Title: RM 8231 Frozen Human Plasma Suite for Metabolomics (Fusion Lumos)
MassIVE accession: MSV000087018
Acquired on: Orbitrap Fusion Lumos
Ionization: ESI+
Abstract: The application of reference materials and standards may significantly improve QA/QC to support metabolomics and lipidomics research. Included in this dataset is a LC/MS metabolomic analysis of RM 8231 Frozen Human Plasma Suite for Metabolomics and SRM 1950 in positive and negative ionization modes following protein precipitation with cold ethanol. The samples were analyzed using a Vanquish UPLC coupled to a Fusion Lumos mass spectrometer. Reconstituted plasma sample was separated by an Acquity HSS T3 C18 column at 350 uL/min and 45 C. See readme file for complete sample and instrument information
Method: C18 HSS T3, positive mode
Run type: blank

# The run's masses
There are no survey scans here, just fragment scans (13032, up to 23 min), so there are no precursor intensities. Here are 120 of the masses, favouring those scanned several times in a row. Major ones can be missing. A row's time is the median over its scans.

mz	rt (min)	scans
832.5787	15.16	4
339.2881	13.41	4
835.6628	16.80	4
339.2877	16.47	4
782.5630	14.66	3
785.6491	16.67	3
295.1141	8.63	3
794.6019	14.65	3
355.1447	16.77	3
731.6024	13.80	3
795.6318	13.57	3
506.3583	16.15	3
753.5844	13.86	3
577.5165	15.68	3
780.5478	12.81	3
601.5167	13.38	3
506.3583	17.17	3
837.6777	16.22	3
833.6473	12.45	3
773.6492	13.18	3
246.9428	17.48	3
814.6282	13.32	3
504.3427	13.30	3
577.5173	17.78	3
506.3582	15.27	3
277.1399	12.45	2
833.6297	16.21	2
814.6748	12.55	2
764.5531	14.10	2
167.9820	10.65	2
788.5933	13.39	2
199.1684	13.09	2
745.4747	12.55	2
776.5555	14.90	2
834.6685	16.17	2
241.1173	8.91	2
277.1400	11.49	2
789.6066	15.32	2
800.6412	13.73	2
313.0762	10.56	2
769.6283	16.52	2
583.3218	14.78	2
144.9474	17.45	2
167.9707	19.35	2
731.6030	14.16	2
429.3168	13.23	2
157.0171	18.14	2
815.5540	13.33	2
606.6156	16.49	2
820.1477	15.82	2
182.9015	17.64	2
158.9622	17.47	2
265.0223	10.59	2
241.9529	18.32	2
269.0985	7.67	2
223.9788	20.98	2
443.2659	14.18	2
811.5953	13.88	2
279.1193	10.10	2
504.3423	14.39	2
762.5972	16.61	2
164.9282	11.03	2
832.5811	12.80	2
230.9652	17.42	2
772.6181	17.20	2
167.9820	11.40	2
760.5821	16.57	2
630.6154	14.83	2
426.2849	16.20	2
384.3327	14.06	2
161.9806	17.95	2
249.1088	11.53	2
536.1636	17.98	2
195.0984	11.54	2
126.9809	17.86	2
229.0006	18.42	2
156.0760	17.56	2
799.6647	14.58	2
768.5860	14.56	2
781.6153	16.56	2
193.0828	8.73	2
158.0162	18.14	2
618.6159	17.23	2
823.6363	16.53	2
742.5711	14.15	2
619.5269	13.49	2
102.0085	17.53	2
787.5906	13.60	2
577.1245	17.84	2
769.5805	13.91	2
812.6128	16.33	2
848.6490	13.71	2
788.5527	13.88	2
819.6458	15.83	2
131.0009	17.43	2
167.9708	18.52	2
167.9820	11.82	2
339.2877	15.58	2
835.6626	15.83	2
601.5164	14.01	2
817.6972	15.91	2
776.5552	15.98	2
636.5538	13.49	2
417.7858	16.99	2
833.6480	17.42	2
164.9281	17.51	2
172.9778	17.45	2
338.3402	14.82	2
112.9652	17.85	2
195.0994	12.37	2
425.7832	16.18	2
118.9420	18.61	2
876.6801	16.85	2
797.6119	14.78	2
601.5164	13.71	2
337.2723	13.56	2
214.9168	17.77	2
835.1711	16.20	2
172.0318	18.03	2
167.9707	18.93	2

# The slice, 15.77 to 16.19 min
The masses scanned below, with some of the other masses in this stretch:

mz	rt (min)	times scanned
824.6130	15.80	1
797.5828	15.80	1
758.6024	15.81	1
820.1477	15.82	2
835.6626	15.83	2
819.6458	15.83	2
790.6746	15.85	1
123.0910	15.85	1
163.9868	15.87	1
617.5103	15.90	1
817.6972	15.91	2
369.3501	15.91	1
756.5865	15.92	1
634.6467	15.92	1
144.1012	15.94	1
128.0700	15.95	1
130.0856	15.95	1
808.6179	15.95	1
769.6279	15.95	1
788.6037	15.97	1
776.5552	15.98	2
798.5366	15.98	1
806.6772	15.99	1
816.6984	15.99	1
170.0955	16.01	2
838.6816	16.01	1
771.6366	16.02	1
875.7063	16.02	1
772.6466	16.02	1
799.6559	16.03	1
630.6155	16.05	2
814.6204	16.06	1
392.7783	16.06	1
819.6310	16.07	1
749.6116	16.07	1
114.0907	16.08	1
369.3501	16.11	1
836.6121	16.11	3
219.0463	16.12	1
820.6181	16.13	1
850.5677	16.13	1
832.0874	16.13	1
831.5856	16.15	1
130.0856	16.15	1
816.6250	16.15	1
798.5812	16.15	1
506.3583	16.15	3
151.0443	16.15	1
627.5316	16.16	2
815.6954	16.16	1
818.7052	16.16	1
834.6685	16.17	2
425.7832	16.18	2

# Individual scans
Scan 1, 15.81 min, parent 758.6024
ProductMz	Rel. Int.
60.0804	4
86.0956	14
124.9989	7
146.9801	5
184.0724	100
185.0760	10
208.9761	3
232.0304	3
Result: C43H85NO7P+; most likely C43H84NO7P as [M+H]+. No structure assigned. Confidence 0.96. Likely class: Glycerophospholipids.
Annotated peaks: 86.0956: C5H12N+; 124.9989: C2H6O4P+; 184.0724: C5H15NO4P+

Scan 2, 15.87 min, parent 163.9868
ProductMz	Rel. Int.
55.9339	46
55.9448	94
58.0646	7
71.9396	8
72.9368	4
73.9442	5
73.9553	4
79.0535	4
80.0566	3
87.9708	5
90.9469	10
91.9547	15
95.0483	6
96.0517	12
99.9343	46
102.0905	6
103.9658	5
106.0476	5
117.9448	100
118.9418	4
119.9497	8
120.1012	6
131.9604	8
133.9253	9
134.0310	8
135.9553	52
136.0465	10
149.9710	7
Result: Reads as inorganic or metal-containing ion. Confidence 0.80.

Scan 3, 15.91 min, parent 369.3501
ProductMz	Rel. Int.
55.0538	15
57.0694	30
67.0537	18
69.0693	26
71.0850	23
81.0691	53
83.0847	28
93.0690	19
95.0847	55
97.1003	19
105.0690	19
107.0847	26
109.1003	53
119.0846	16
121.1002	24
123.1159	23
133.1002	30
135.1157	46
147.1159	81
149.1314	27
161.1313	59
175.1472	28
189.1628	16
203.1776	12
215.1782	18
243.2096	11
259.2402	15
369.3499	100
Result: Ion formula C27H45+; adduct and structure open. Confidence 1.00. Likely class: Steroids and steroid derivatives.
Annotated peaks: 55.0538: C4H7+; 57.0694: C4H9+; 67.0537: C5H7+; 69.0693: C5H9+; 71.0850: C5H11+; 81.0691: C6H9+; 83.0847: C6H11+; 93.0690: C7H9+; 95.0847: C7H11+; 97.1003: C7H13+; 105.0690: C8H9+; 107.0847: C8H11+; 109.1003: C8H13+; 119.0846: C9H11+; 121.1002: C9H13+; 123.1159: C9H15+; 133.1002: C10H13+; 135.1157: C10H15+; 147.1159: C11H15+; 149.1314: C11H17+; 161.1313: C12H17+; 175.1472: C13H19+; 189.1628: C14H21+; 203.1776: C15H23+; 215.1782: C16H23+; 243.2096: C18H27+; 259.2402: C19H31+; 369.3499: C27H45+ (precursor)

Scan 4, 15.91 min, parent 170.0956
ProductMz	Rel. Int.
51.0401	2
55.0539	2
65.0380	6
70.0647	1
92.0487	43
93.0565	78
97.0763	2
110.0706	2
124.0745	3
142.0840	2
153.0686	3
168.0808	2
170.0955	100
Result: Ion formula C12H12N+; adduct and structure open. Confidence 1.00. Likely class: Benzene and substituted derivatives.
Annotated peaks: 65.0380: C5H5+; 92.0487: C6H6N+ (loss of C6H6); 93.0565: C6H7N+•; 153.0686: C12H9+ (loss of NH3); 170.0955: C12H12N+ (precursor)

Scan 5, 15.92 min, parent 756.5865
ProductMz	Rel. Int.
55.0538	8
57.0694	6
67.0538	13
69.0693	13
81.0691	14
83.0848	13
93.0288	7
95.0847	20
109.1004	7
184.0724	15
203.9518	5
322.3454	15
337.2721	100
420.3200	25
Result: Ion formula C43H83NO7P+; adduct and structure open. Confidence 0.99. Likely class: Glycerophospholipids.
Annotated peaks: 55.0538: C4H7+; 57.0694: C4H9+; 67.0538: C5H7+; 69.0693: C5H9+; 81.0691: C6H9+; 83.0848: C6H11+; 95.0847: C7H11+; 109.1004: C8H13+; 184.0724: C5H15NO4P+; 322.3454: C22H44N+; 337.2721: C21H37O3+; 420.3200: C22H47NO4P+

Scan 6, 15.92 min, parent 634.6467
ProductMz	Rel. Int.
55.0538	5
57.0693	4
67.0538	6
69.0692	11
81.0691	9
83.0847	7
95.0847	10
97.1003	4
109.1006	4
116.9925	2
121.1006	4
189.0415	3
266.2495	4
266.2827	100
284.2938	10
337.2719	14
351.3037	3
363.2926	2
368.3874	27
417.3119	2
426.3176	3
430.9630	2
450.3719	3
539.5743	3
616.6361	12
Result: Ion formula C42H84NO2+; adduct and structure open. Confidence 0.98.
Annotated peaks: 55.0538: C4H7+; 57.0693: C4H9+; 67.0538: C5H7+; 69.0692: C5H9+; 81.0691: C6H9+; 83.0847: C6H11+; 95.0847: C7H11+; 109.1006: C8H13+; 121.1006: C9H13+; 266.2827: C18H36N+; 616.6361: C42H82NO+ (loss of H2O)

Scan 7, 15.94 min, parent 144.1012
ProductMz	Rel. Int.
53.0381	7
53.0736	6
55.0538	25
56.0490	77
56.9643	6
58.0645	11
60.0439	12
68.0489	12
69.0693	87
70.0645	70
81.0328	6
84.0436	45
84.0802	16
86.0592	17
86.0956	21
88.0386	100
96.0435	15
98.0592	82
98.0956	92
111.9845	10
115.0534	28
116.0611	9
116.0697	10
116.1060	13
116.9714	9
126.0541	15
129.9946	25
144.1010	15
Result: Ion formula C7H14NO2+; adduct and structure open. Confidence 0.99.
Annotated peaks: 53.0381: C4H5+ (loss of C3H9NO2); 55.0538: C4H7+ (loss of C3H7NO2); 56.0490: C3H6N+ (loss of C4H8O2); 58.0645: C3H8N+ (loss of C4H6O2); 60.0439: C2H6NO+ (loss of C5H8O); 68.0489: C4H6N+ (loss of C3H8O2); 69.0693: C5H9+ (loss of C2H5NO2); 70.0645: C4H8N+ (loss of C3H6O2); 81.0328: C5H5O+; 84.0436: C4H6NO+ (loss of C3H8O); 84.0802: C5H10N+ (loss of C2H4O2); 86.0592: C4H8NO+ (loss of C3H6O); 86.0956: C5H12N+ (loss of C2H2O2); 88.0386: C3H6NO2+ (loss of C4H8); 96.0435: C5H6NO+; 98.0592: C5H8NO+ (loss of C2H6O); 98.0956: C6H12N+ (loss of CH2O2); 116.0697: C5H10NO2+ (loss of C2H4); 116.1060: C6H14NO+ (loss of CO); 144.1010: C7H14NO2+ (precursor)

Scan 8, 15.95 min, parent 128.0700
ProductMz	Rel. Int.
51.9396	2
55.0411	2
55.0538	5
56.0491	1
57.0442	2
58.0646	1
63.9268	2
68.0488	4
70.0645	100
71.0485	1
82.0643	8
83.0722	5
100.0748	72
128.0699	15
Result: Ion formula C6H10NO2+; adduct and structure open. Confidence 0.99.
Candidates for C6H9NO2 [M+H]+, with the chance of each: 5,6,7,7a-tetrahydro-3H-pyrrolo[1,2-c][1,3]oxazol-1-one, O=C1OCN2CCCC12 (0.21); none of these (0.79)
Annotated peaks: 55.0538: C4H7+ (loss of C2H3NO2); 70.0645: C4H8N+ (loss of C2H2O2); 82.0643: C5H8N+ (loss of CH2O2); 100.0748: C5H10NO+ (loss of CO); 128.0699: C6H10NO2+ (precursor)

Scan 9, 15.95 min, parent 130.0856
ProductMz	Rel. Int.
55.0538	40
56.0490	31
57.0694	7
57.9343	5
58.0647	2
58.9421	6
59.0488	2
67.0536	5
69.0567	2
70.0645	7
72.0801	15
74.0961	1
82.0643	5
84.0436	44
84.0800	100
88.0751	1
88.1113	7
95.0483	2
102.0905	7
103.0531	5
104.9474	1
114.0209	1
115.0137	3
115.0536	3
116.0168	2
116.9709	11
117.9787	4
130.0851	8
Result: Ion formula C6H12NO2+; adduct and structure open. Confidence 1.00.
Annotated peaks: 55.0538: C4H7+ (loss of C2H5NO2); 56.0490: C3H6N+ (loss of C3H6O2); 57.0694: C4H9+ (loss of C2H3NO2); 67.0536: C5H7+ (loss of CH5NO2); 70.0645: C4H8N+ (loss of C2H4O2); 72.0801: C4H10N+ (loss of C2H2O2); 82.0643: C5H8N+ (loss of CH4O2); 84.0436: C4H6NO+ (loss of C2H6O); 84.0800: C5H10N+ (loss of CH2O2); 102.0905: C5H12NO+ (loss of CO); 130.0851: C6H12NO2+ (precursor)

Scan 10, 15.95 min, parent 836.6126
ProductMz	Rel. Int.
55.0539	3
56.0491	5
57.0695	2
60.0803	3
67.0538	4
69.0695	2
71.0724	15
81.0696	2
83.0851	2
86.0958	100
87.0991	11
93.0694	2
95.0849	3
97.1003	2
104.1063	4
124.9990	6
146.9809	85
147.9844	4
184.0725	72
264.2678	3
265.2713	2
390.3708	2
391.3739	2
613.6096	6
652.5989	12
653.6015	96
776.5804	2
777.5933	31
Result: Lipid PC 40:5 (C48H86NO8P, [M+H]+); chains and positions are not fixed. Confidence 0.93.
Annotated peaks: 56.0491: C3H6N+; 86.0958: C5H12N+; 104.1063: C5H14NO+; 124.9990: C2H6O4P+; 184.0725: C5H15NO4P+; 613.6096: C39H81O4+; 652.5989: C44H78NO2+; 653.6015: C41H81O5+

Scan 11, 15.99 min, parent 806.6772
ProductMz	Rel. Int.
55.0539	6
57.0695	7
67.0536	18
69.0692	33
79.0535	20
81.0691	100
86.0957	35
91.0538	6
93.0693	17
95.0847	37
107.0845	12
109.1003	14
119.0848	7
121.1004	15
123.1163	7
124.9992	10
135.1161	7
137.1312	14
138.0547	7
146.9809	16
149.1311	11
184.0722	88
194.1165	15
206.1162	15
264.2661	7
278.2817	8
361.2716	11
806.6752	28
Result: Small ions: 149.1311 C11H17+, 137.1312 C10H17+, 135.1161 C10H15+, 123.1163 C9H15+, 121.1004 C9H13+, 119.0848 C9H11+, 109.1003 C8H13+, 107.0845 C8H11+, 95.0847 C7H11+, 93.0693 C7H9+, 91.0538 C7H7+, 86.0957 C5H12N+, 81.0691 C6H9+, 79.0535 C6H7+, 69.0692 C5H9+, 67.0536 C5H7+, 57.0695 C4H9+, 55.0539 C4H7+.

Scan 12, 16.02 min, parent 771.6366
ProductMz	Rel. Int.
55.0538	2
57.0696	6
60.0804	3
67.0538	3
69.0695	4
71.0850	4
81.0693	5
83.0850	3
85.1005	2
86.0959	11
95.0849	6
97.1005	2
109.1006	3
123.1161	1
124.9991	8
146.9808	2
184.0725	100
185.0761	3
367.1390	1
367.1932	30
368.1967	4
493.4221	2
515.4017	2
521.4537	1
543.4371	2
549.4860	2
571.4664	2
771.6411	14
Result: Probably SM 39:2;O2, C44H87N2O6P, as [M+H]+. A better scan would help confirm this. Confidence 0.82.
Annotated peaks: 57.0696: C4H9+; 81.0693: C6H9+; 86.0959: C5H12N+; 95.0849: C7H11+; 124.9991: C2H6O4P+; 184.0725: C5H15NO4P+

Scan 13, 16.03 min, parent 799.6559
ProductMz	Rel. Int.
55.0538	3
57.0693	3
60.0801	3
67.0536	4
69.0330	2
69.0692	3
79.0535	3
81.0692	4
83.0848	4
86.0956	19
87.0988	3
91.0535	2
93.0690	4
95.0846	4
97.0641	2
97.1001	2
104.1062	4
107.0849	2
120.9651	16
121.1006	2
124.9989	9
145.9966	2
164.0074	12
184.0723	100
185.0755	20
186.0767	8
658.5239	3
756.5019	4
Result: Tentatively the lipid SM 41:3;O2 (C46H89N2O6P, [M+H]+). What was isolated is the M+2 isotope of that ion. Confidence 0.58.

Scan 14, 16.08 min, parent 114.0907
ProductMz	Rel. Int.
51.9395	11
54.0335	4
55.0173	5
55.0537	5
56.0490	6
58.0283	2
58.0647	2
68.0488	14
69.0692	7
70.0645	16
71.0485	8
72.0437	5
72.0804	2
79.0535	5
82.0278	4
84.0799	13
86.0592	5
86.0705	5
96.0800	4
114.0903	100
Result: Ion formula C6H12NO+; adduct and structure open. Confidence 1.00.
Annotated peaks: 54.0335: C3H4N+ (loss of C3H8O); 55.0173: C3H3O+ (loss of C3H9N); 55.0537: C4H7+ (loss of C2H5NO); 56.0490: C3H6N+ (loss of C3H6O); 58.0283: C2H4NO+ (loss of C4H8); 58.0647: C3H8N+ (loss of C3H4O); 68.0488: C4H6N+ (loss of C2H6O); 69.0692: C5H9+ (loss of CH3NO); 70.0645: C4H8N+ (loss of C2H4O); 71.0485: C4H7O+ (loss of C2H5N); 72.0437: C3H6NO+ (loss of C3H6); 72.0804: C4H10N+ (loss of C2H2O); 79.0535: C6H7+ (loss of H2O + NH3); 84.0799: C5H10N+ (loss of CH2O); 86.0592: C4H8NO+ (loss of C2H4); 96.0800: C6H10N+ (loss of H2O); 114.0903: C6H12NO+ (precursor)

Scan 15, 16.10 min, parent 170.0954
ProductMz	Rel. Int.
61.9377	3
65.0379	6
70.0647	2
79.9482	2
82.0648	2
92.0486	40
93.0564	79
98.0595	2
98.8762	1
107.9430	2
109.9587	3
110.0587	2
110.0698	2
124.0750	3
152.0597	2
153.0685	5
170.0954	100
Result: Ion formula C12H12N+; adduct and structure open. Confidence 1.00. Likely class: Benzene and substituted derivatives.
Annotated peaks: 65.0379: C5H5+; 92.0486: C6H6N+ (loss of C6H6); 93.0564: C6H7N+•; 153.0685: C12H9+ (loss of NH3); 170.0954: C12H12N+ (precursor)

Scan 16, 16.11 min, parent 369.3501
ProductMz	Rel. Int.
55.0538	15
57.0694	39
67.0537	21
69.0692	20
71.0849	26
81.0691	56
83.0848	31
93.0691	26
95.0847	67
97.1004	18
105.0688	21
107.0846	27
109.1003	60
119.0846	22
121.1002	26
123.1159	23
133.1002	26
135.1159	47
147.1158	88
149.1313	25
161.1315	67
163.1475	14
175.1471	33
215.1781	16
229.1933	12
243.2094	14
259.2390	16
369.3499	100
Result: Ion formula C27H45+; adduct and structure open. Confidence 1.00. Likely class: Steroids and steroid derivatives.
Annotated peaks: 55.0538: C4H7+; 57.0694: C4H9+; 67.0537: C5H7+; 69.0692: C5H9+; 71.0849: C5H11+; 81.0691: C6H9+; 83.0848: C6H11+; 93.0691: C7H9+; 95.0847: C7H11+; 97.1004: C7H13+; 105.0688: C8H9+; 107.0846: C8H11+; 109.1003: C8H13+; 119.0846: C9H11+; 121.1002: C9H13+; 123.1159: C9H15+; 133.1002: C10H13+; 135.1159: C10H15+; 147.1158: C11H15+; 149.1313: C11H17+; 161.1315: C12H17+; 163.1475: C12H19+; 175.1471: C13H19+; 215.1781: C16H23+; 229.1933: C17H25+; 243.2094: C18H27+; 259.2390: C19H31+; 369.3499: C27H45+ (precursor)

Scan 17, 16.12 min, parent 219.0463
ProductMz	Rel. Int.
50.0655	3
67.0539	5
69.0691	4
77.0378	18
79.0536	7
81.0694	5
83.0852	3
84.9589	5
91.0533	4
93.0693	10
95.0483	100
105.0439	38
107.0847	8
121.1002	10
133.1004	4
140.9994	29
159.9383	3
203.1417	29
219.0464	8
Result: C12H10O2S, seen as [M+H]+; assigned to Diphenylsulfone, O=S(=O)(c1ccccc1)c1ccccc1. Confidence 0.94. Likely class: Benzene and substituted derivatives.
Candidates for C12H10O2S [M+H]+, with the chance of each: Diphenylsulfone, O=S(=O)(c1ccccc1)c1ccccc1 (0.94); none of these (0.06)
Annotated peaks: 67.0539: C5H7+; 77.0378: C6H5+ phenyl; 79.0536: C6H7+ (*c1ccccc1); 91.0533: C7H7+; 95.0483: C6H7O+; 140.9994: C6H5O2S+ (*S(=O)(=O)c1ccccc1); 219.0464: C12H11O2S+ (precursor)

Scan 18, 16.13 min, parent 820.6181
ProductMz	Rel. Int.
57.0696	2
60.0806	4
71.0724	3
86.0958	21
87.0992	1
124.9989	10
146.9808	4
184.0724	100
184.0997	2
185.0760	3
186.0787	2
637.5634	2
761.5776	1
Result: C48H87NO7P+; most likely C48H86NO7P as [M+H]+. No structure assigned. Confidence 0.92. Likely class: Glycerophospholipids.
Annotated peaks: 86.0958: C5H12N+; 124.9989: C2H6O4P+; 184.0724: C5H15NO4P+

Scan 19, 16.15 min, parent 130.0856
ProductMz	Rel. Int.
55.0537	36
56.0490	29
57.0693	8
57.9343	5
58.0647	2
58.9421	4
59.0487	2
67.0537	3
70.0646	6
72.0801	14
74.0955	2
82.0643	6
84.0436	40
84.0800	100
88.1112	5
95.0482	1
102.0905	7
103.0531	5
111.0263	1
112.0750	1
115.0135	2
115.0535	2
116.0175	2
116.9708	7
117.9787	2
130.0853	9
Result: Ion formula C6H12NO2+; adduct and structure open. Confidence 1.00.
Annotated peaks: 55.0537: C4H7+ (loss of C2H5NO2); 56.0490: C3H6N+ (loss of C3H6O2); 57.0693: C4H9+ (loss of C2H3NO2); 70.0646: C4H8N+ (loss of C2H4O2); 72.0801: C4H10N+ (loss of C2H2O2); 82.0643: C5H8N+ (loss of CH4O2); 84.0436: C4H6NO+ (loss of C2H6O); 84.0800: C5H10N+ (loss of CH2O2); 102.0905: C5H12NO+ (loss of CO); 130.0853: C6H12NO2+ (precursor)

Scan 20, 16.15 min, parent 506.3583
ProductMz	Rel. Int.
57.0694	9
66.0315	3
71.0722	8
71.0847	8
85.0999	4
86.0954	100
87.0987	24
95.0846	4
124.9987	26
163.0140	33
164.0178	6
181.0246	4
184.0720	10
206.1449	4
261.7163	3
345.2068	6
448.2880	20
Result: Ion formula C26H53NO6P+; adduct and structure open. Confidence 0.97. Likely class: Glycerophospholipids.
Annotated peaks: 57.0694: C4H9+; 71.0847: C5H11+; 85.0999: C6H13+; 86.0954: C5H12N+; 95.0846: C7H11+; 124.9987: C2H6O4P+; 163.0140: C5H8O4P+; 181.0246: C5H10O5P+; 184.0720: C5H15NO4P+

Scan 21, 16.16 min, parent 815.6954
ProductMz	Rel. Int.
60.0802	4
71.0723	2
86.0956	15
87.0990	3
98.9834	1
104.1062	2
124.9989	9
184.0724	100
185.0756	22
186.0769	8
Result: SM 42:1;O2, C47H95N2O6P, [M+H]+; sphingomyelin by its class-specific fragments. Only the total of carbons and double bonds is known.
Annotated peaks: 86.0956: C5H12N+; 124.9989: C2H6O4P+; 184.0724: C5H15NO4P+

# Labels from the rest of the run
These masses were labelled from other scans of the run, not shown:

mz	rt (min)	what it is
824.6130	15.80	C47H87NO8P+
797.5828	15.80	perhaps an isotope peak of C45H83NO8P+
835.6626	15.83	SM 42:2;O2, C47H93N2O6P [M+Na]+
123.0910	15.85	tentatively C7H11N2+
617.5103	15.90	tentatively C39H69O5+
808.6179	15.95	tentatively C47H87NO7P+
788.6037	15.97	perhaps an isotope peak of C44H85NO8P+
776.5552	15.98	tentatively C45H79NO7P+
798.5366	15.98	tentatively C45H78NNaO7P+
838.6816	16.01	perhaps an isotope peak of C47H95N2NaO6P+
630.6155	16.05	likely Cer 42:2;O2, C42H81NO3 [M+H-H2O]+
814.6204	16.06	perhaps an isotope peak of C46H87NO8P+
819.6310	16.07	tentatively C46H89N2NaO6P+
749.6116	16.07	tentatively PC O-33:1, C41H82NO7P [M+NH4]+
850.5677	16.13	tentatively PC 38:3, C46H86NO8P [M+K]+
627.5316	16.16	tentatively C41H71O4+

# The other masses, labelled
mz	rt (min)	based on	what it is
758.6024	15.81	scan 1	probably C43H84NO7P [M+H]+
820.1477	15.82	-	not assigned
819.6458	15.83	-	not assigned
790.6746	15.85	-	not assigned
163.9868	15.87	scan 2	probably an inorganic or metal-containing ion
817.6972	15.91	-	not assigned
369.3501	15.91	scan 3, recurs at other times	C27H45+ (perhaps background, or a peak's tail)
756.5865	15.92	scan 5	C43H83NO7P+
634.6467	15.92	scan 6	C42H84NO2+
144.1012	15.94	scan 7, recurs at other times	C7H14NO2+ (perhaps background, or a peak's tail)
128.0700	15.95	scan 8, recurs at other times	C6H10NO2+ (perhaps background, or a peak's tail)
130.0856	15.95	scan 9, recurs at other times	C6H12NO2+ (perhaps background, or a peak's tail)
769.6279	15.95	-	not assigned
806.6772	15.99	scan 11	not assigned
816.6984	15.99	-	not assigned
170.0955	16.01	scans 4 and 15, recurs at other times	C12H12N+ (perhaps background, or a peak's tail)
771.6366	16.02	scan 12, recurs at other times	likely SM 39:2;O2, C44H87N2O6P [M+H]+ (perhaps background, or a peak's tail)
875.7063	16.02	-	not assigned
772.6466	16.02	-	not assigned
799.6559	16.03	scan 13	perhaps an isotope peak of C46H90N2O6P+
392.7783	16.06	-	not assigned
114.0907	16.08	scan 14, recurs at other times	C6H12NO+ (perhaps background, or a peak's tail)
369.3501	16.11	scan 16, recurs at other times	C27H45+ (perhaps background, or a peak's tail)
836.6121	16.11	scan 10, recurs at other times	PC 40:5, C48H86NO8P [M+H]+ (perhaps background, or a peak's tail)
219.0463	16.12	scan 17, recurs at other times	Diphenylsulfone, C12H10O2S [M+H]+, usually a lab contaminant (perhaps background, or a peak's tail)
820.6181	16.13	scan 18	probably C48H86NO7P [M+H]+
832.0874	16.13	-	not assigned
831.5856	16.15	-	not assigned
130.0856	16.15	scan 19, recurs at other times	C6H12NO2+ (perhaps background, or a peak's tail)
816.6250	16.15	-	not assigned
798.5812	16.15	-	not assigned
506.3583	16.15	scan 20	C26H53NO6P+
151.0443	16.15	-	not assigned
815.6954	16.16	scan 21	SM 42:1;O2, C47H95N2O6P [M+H]+
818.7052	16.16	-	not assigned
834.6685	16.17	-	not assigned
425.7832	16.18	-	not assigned